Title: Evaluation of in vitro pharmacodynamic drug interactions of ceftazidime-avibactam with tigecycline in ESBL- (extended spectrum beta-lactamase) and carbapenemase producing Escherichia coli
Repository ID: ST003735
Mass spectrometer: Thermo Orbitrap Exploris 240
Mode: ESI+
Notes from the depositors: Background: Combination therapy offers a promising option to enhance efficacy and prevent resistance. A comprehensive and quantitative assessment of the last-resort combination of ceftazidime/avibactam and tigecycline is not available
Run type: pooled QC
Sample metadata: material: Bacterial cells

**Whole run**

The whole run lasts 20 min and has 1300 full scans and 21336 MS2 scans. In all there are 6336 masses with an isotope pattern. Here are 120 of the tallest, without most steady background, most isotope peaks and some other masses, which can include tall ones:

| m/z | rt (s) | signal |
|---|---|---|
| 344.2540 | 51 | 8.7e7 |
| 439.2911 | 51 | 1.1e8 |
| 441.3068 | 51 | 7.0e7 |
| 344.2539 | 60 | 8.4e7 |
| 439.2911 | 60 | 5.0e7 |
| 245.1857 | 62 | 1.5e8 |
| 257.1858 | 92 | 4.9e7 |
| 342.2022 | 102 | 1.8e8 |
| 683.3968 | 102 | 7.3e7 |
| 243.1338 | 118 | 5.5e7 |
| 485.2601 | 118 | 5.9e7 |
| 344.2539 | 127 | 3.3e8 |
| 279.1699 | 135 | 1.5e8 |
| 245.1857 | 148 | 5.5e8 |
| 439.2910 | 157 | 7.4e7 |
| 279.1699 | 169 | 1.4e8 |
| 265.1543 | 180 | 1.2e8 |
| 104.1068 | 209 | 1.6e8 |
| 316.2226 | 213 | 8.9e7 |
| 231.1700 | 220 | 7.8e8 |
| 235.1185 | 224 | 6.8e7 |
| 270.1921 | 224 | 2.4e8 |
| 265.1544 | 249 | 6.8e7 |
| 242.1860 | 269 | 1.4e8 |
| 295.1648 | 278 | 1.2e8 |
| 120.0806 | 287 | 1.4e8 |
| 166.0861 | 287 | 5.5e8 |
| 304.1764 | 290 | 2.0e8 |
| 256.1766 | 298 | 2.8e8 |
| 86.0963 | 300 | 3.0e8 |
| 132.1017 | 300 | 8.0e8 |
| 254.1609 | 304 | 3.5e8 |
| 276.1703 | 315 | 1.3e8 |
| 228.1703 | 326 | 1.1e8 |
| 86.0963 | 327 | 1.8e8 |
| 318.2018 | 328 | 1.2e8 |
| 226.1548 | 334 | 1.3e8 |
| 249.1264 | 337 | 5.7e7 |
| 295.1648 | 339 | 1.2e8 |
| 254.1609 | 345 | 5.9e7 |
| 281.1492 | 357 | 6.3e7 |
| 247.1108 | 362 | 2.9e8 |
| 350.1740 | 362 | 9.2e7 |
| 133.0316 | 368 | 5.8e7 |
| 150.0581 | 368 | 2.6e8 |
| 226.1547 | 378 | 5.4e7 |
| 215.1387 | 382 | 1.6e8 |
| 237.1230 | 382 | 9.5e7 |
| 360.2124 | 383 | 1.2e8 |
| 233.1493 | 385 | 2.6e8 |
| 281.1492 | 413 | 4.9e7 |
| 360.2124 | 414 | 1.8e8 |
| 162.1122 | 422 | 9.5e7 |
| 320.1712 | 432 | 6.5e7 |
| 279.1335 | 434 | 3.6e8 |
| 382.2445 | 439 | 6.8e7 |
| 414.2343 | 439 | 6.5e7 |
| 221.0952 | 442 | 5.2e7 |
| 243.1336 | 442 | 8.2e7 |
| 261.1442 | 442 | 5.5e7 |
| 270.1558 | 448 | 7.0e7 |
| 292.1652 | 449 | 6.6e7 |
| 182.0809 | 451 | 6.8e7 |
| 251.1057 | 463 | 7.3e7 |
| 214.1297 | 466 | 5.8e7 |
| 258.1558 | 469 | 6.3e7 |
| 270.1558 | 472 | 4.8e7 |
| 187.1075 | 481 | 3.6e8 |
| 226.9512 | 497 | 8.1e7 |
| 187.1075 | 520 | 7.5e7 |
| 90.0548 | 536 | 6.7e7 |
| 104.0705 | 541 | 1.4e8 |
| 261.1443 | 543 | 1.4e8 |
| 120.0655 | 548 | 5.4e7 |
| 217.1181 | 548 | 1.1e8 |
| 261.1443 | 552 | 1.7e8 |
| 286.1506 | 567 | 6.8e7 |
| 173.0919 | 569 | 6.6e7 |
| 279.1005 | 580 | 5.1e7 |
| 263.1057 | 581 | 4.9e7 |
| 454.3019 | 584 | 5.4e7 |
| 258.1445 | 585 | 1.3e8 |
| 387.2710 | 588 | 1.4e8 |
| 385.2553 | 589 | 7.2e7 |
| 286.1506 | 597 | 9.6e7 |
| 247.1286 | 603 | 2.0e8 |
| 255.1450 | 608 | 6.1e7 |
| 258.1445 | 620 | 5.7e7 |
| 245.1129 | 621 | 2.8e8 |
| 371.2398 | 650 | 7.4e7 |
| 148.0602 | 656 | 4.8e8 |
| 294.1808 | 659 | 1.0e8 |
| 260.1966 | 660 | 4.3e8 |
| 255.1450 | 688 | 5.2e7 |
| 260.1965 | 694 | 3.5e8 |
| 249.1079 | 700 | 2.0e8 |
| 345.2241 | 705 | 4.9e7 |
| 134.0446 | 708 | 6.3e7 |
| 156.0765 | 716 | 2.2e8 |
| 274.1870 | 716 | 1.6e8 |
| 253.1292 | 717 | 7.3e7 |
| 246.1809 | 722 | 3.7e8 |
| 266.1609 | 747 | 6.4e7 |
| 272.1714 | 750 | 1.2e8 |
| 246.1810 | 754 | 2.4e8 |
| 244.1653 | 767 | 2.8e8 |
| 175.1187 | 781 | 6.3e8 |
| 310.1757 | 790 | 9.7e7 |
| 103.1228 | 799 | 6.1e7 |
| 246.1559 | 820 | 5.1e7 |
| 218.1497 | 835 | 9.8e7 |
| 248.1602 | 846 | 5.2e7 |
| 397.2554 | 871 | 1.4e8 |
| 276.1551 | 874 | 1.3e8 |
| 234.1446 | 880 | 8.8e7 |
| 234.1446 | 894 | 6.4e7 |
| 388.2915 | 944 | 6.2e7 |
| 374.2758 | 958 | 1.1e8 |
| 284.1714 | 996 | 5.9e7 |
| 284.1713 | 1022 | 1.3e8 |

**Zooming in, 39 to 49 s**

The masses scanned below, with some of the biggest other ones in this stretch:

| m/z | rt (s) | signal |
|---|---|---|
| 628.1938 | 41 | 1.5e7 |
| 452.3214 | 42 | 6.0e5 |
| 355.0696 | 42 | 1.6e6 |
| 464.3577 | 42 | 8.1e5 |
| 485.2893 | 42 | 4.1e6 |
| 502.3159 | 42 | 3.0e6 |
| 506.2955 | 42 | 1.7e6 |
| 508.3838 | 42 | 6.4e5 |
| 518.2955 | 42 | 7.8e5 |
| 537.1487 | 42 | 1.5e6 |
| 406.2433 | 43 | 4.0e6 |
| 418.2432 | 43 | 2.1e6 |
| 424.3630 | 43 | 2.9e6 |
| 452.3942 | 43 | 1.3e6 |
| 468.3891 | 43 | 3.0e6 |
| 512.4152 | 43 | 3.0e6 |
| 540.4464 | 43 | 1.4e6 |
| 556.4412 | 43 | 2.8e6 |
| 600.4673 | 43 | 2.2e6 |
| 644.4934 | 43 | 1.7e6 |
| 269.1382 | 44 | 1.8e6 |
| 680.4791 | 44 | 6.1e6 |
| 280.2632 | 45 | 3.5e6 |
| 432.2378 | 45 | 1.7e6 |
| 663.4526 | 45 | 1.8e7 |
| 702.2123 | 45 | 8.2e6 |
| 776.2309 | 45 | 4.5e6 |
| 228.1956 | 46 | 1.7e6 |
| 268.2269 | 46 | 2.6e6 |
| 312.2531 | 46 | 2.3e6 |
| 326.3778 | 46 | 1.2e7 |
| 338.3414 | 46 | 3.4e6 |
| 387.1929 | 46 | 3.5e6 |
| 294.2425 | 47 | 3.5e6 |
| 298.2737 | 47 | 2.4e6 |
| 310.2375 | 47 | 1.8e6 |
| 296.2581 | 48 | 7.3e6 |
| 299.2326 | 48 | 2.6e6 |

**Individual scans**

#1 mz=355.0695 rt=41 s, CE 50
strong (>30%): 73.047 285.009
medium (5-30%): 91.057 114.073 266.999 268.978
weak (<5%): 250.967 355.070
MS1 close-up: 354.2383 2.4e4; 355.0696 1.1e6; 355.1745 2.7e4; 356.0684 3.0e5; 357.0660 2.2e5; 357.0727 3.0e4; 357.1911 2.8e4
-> Likely siloxane background ion.

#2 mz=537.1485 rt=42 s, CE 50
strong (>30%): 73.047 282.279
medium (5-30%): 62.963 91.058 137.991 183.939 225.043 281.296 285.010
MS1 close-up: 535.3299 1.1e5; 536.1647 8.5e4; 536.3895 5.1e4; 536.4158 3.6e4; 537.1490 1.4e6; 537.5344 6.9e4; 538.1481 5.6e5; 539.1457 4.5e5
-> Likely siloxane background ion. A better scan would help confirm this.

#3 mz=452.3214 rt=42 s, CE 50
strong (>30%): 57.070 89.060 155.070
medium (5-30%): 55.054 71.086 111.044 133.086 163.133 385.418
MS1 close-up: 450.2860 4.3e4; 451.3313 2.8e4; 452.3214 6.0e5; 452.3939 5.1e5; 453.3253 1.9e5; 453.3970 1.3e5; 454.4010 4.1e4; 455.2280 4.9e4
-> Bis[2-(2-butoxyethoxy)ethyl] hexandioate, CCCCOCCOCCOC(=O)CCCCC(=O)OCCOCCOCCCC or a close isomer (C22H42O8, [M+NH4]+).
Peaks: 55.054: C4H7+; 57.070: C4H9+; 71.086: C5H11+; 89.060: C4H9O2+; 111.044: C6H7O2+; 133.086: C6H13O3+; 155.070: C8H11O3+; 163.133: C8H19O3+
Candidates for C22H42O8 [M+NH4]+, with the chance of each: Bis[2-(2-butoxyethoxy)ethyl] hexandioate, CCCCOCCOCCOC(=O)CCCCC(=O)OCCOCCOCCCC: 40%; not listed: 60%

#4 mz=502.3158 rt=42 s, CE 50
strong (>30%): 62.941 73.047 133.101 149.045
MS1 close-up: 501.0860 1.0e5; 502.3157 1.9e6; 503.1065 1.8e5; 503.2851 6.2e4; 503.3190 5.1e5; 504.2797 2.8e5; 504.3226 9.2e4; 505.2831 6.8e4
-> Tentative composition C29H44NO6+. A better scan would help confirm this.
Peaks: 133.101: C10H13+; 149.045: C5H9O5+

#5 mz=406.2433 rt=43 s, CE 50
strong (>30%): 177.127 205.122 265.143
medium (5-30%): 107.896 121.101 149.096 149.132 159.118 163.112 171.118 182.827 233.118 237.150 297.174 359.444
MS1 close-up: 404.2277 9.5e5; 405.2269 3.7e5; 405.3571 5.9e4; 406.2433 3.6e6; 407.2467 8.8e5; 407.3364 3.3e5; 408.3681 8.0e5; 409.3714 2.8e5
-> Composition C19H36NO8+; not identified further. This ion alone may not settle the call.
Peaks: 121.101: C9H13+; 149.096: C10H13O+; 149.132: C11H17+; 159.118: C12H15+; 163.112: C11H15O+; 177.127: C12H17O+; 205.122: C13H17O2+

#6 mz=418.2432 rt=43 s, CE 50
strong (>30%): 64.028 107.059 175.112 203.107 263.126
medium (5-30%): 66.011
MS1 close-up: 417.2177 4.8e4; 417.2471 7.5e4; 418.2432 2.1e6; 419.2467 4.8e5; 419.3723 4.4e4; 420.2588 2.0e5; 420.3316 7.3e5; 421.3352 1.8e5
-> Likely formula C20H32O8 ([M+NH4]+, ion C20H36NO8+). A better scan would help confirm this.
Peaks: 175.112: C12H15O+; 203.107: C13H15O2+

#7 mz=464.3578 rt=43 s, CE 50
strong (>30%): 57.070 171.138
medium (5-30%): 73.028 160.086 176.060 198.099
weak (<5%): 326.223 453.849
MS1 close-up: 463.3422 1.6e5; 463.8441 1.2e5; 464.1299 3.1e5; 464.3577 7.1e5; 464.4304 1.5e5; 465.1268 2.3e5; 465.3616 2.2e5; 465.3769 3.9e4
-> Best structure, with high confidence: Tetraethylene glycol di(2-ethylhexanoate), CCCCC(CC)C(=O)OCCOCCOCCOCCOC(=O)C(CC)CCCC (C24H46O7, [M+NH4]+).
Peaks: 57.070: C4H9+ (*CCCC); 73.028: C3H5O2+; 171.138: C10H19O2+ (*CCOC(=O)C(CC)CCCC)
Candidates for C24H46O7 [M+NH4]+, with the chance of each: Tetraethylene glycol di(2-ethylhexanoate), CCCCC(CC)C(=O)OCCOCCOCCOCCOC(=O)C(CC)CCCC: 90%; not listed: 10%

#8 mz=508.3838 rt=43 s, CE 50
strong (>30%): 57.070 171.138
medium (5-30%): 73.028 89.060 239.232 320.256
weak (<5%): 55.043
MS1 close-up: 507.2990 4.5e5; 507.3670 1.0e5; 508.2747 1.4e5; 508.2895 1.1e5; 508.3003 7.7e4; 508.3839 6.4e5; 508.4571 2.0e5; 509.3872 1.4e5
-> Composition C26H54NO8+; not identified further.
Peaks: 57.070: C4H9+; 73.028: C3H5O2+; 89.060: C4H9O2+; 171.138: C10H19O2+

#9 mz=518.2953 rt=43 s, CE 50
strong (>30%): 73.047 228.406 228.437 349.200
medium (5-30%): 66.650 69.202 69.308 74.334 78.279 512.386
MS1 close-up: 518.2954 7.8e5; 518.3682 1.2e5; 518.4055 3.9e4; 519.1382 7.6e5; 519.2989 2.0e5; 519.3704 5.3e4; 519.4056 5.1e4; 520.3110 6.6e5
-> Tentative composition C25H44NO10+. A better scan would help confirm this. Much of the strong signal is not assigned to this ion.

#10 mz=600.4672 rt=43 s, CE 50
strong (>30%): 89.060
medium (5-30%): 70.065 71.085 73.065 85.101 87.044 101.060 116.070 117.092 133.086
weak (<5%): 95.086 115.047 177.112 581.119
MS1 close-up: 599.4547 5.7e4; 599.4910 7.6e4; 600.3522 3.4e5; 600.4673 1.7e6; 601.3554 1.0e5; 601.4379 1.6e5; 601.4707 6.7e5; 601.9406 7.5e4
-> Composition C30H66NO10+; not identified further.
Peaks: 71.085: C5H11+; 73.065: C4H9O+; 85.101: C6H13+; 87.044: C4H7O2+; 89.060: C4H9O2+; 101.060: C5H9O2+; 117.092: C6H13O2+; 133.086: C6H13O3+; 177.112: C8H17O4+

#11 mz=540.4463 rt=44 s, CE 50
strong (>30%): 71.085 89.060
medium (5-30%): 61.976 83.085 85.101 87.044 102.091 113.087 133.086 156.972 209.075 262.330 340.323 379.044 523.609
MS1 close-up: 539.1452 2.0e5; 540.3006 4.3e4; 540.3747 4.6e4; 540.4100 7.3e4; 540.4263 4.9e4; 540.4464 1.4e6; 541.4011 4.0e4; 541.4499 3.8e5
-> Tentatively CCCCCCCCCCCCCCOCCOCCOCCOCCOCCOCCOCCO or a related isomer (C28H58O8, [M+NH4]+).
Peaks: 71.085: C5H11+; 83.085: C6H11+; 85.101: C6H13+; 87.044: C4H7O2+

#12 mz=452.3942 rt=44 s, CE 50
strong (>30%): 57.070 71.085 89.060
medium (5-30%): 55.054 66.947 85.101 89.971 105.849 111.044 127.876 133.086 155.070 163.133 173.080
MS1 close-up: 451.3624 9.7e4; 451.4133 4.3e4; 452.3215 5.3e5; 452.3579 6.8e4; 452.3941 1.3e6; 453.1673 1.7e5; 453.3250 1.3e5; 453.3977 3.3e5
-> Likely formula C24H50O6 ([M+NH4]+, ion C24H54NO6+). Class: Organooxygen compounds.
Peaks: 55.054: C4H7+; 57.070: C4H9+; 71.085: C5H11+; 85.101: C6H13+; 111.044: C6H7O2+; 155.070: C8H11O3+; 163.133: C8H19O3+; 173.080: C8H13O4+
Candidates for C24H50O6 [M+NH4]+, with the chance of each: CCCCCCCCCCCCCCOCCOCCOCCOCCOCCO: 46%; not listed: 54%

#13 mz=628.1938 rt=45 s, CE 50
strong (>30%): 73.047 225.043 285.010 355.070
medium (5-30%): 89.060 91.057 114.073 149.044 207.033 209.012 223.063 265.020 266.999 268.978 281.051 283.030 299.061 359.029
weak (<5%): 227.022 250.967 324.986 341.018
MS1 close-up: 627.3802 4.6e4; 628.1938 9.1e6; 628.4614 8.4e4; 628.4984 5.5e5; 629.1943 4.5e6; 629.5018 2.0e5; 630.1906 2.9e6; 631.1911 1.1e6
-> Low-mass fragments fit 149.044 C5H9O5+, 89.060 C4H9O2+.

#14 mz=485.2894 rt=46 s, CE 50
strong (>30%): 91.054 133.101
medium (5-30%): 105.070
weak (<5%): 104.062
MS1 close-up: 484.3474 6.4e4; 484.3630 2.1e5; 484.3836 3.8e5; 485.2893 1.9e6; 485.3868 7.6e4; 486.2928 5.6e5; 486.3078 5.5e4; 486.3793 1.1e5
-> Likely CCCc1ccc(C2OC(C(O)CO)C3OC(c4ccc(CCC)cc4)OC(CCC)C3O2)cc1 (C29H40O6, [M+H]+).
Peaks: 91.054: C7H7+ benzyl/tropylium; 105.070: C8H9+; 133.101: C10H13+
Candidates for C29H40O6 [M+H]+, with the chance of each: CCCc1ccc(C2OC(C(O)CO)C3OC(c4ccc(CCC)cc4)OC(CCC)C3O2)cc1: 87%; not listed: 13%

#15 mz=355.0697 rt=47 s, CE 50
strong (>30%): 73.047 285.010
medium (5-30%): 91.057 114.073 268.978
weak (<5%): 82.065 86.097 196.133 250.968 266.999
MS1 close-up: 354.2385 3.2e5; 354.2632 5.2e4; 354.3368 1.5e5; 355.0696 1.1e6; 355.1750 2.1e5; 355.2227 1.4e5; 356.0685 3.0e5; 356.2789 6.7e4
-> Likely siloxane background ion.

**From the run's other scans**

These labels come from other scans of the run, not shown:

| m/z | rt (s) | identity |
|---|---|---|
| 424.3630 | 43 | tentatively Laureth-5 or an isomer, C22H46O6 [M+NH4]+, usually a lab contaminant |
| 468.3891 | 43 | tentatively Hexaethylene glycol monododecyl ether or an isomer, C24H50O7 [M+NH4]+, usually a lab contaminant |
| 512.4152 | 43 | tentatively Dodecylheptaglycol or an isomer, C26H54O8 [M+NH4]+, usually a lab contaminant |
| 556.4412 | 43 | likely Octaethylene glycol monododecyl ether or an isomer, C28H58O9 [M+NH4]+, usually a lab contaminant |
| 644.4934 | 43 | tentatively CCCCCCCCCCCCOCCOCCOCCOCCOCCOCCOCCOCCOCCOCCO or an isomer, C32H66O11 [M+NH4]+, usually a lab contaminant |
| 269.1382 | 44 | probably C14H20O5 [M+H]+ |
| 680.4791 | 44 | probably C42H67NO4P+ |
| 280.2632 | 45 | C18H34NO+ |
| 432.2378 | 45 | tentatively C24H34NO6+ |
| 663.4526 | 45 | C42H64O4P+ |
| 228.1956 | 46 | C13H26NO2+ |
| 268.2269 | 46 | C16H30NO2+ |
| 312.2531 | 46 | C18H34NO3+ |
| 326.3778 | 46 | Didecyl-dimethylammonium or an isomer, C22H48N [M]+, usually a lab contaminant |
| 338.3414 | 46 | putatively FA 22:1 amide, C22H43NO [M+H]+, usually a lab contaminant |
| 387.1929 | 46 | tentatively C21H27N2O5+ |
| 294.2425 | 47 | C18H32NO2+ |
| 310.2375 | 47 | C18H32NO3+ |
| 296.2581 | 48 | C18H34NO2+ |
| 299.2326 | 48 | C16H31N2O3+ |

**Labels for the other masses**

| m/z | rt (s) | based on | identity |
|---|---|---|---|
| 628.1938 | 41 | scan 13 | unknown |
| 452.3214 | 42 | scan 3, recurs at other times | Bis[2-(2-butoxyethoxy)ethyl] hexandioate or an isomer, C22H42O8 [M+NH4]+, usually a lab contaminant (perhaps background, or a peak's tail) |
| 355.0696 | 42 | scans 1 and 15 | probably a siloxane background ion |
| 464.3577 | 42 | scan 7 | Tetraethylene glycol di(2-ethylhexanoate), C24H46O7 [M+NH4]+, usually a lab contaminant |
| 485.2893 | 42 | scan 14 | likely CCCc1ccc(C2OC(C(O)CO)C3OC(c4ccc(CCC)cc4)OC(CCC)C3O2)cc1, C29H40O6 [M+H]+ |
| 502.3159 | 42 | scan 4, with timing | probably [M+NH4]+ of the molecule that gives 485.2893 (C29H40O6) |
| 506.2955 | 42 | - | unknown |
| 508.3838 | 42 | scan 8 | C26H54NO8+ |
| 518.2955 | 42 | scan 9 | tentatively C25H44NO10+ (the spectrum may be mixed) |
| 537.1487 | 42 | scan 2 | probably a siloxane background ion |
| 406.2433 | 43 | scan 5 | probably C19H36NO8+ |
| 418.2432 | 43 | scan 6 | probably C20H32O8 [M+NH4]+ |
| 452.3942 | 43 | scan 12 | probably C24H50O6 [M+NH4]+ |
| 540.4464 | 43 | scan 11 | tentatively CCCCCCCCCCCCCCOCCOCCOCCOCCOCCOCCOCCO or an isomer, C28H58O8 [M+NH4]+, usually a lab contaminant |
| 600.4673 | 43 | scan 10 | C30H66NO10+, in a PEG-type series, so probably a contaminant |
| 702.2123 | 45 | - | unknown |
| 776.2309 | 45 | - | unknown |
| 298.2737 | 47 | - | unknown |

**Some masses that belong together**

- At 42 s, 2 masses probably come from one molecule, likely CCCc1ccc(C2OC(C(O)CO)C3OC(c4ccc(CCC)cc4)OC(CCC)C3O2)cc1 (C29H40O6): 485.2893 [M+H]+ and 502.3159 [M+NH4]+.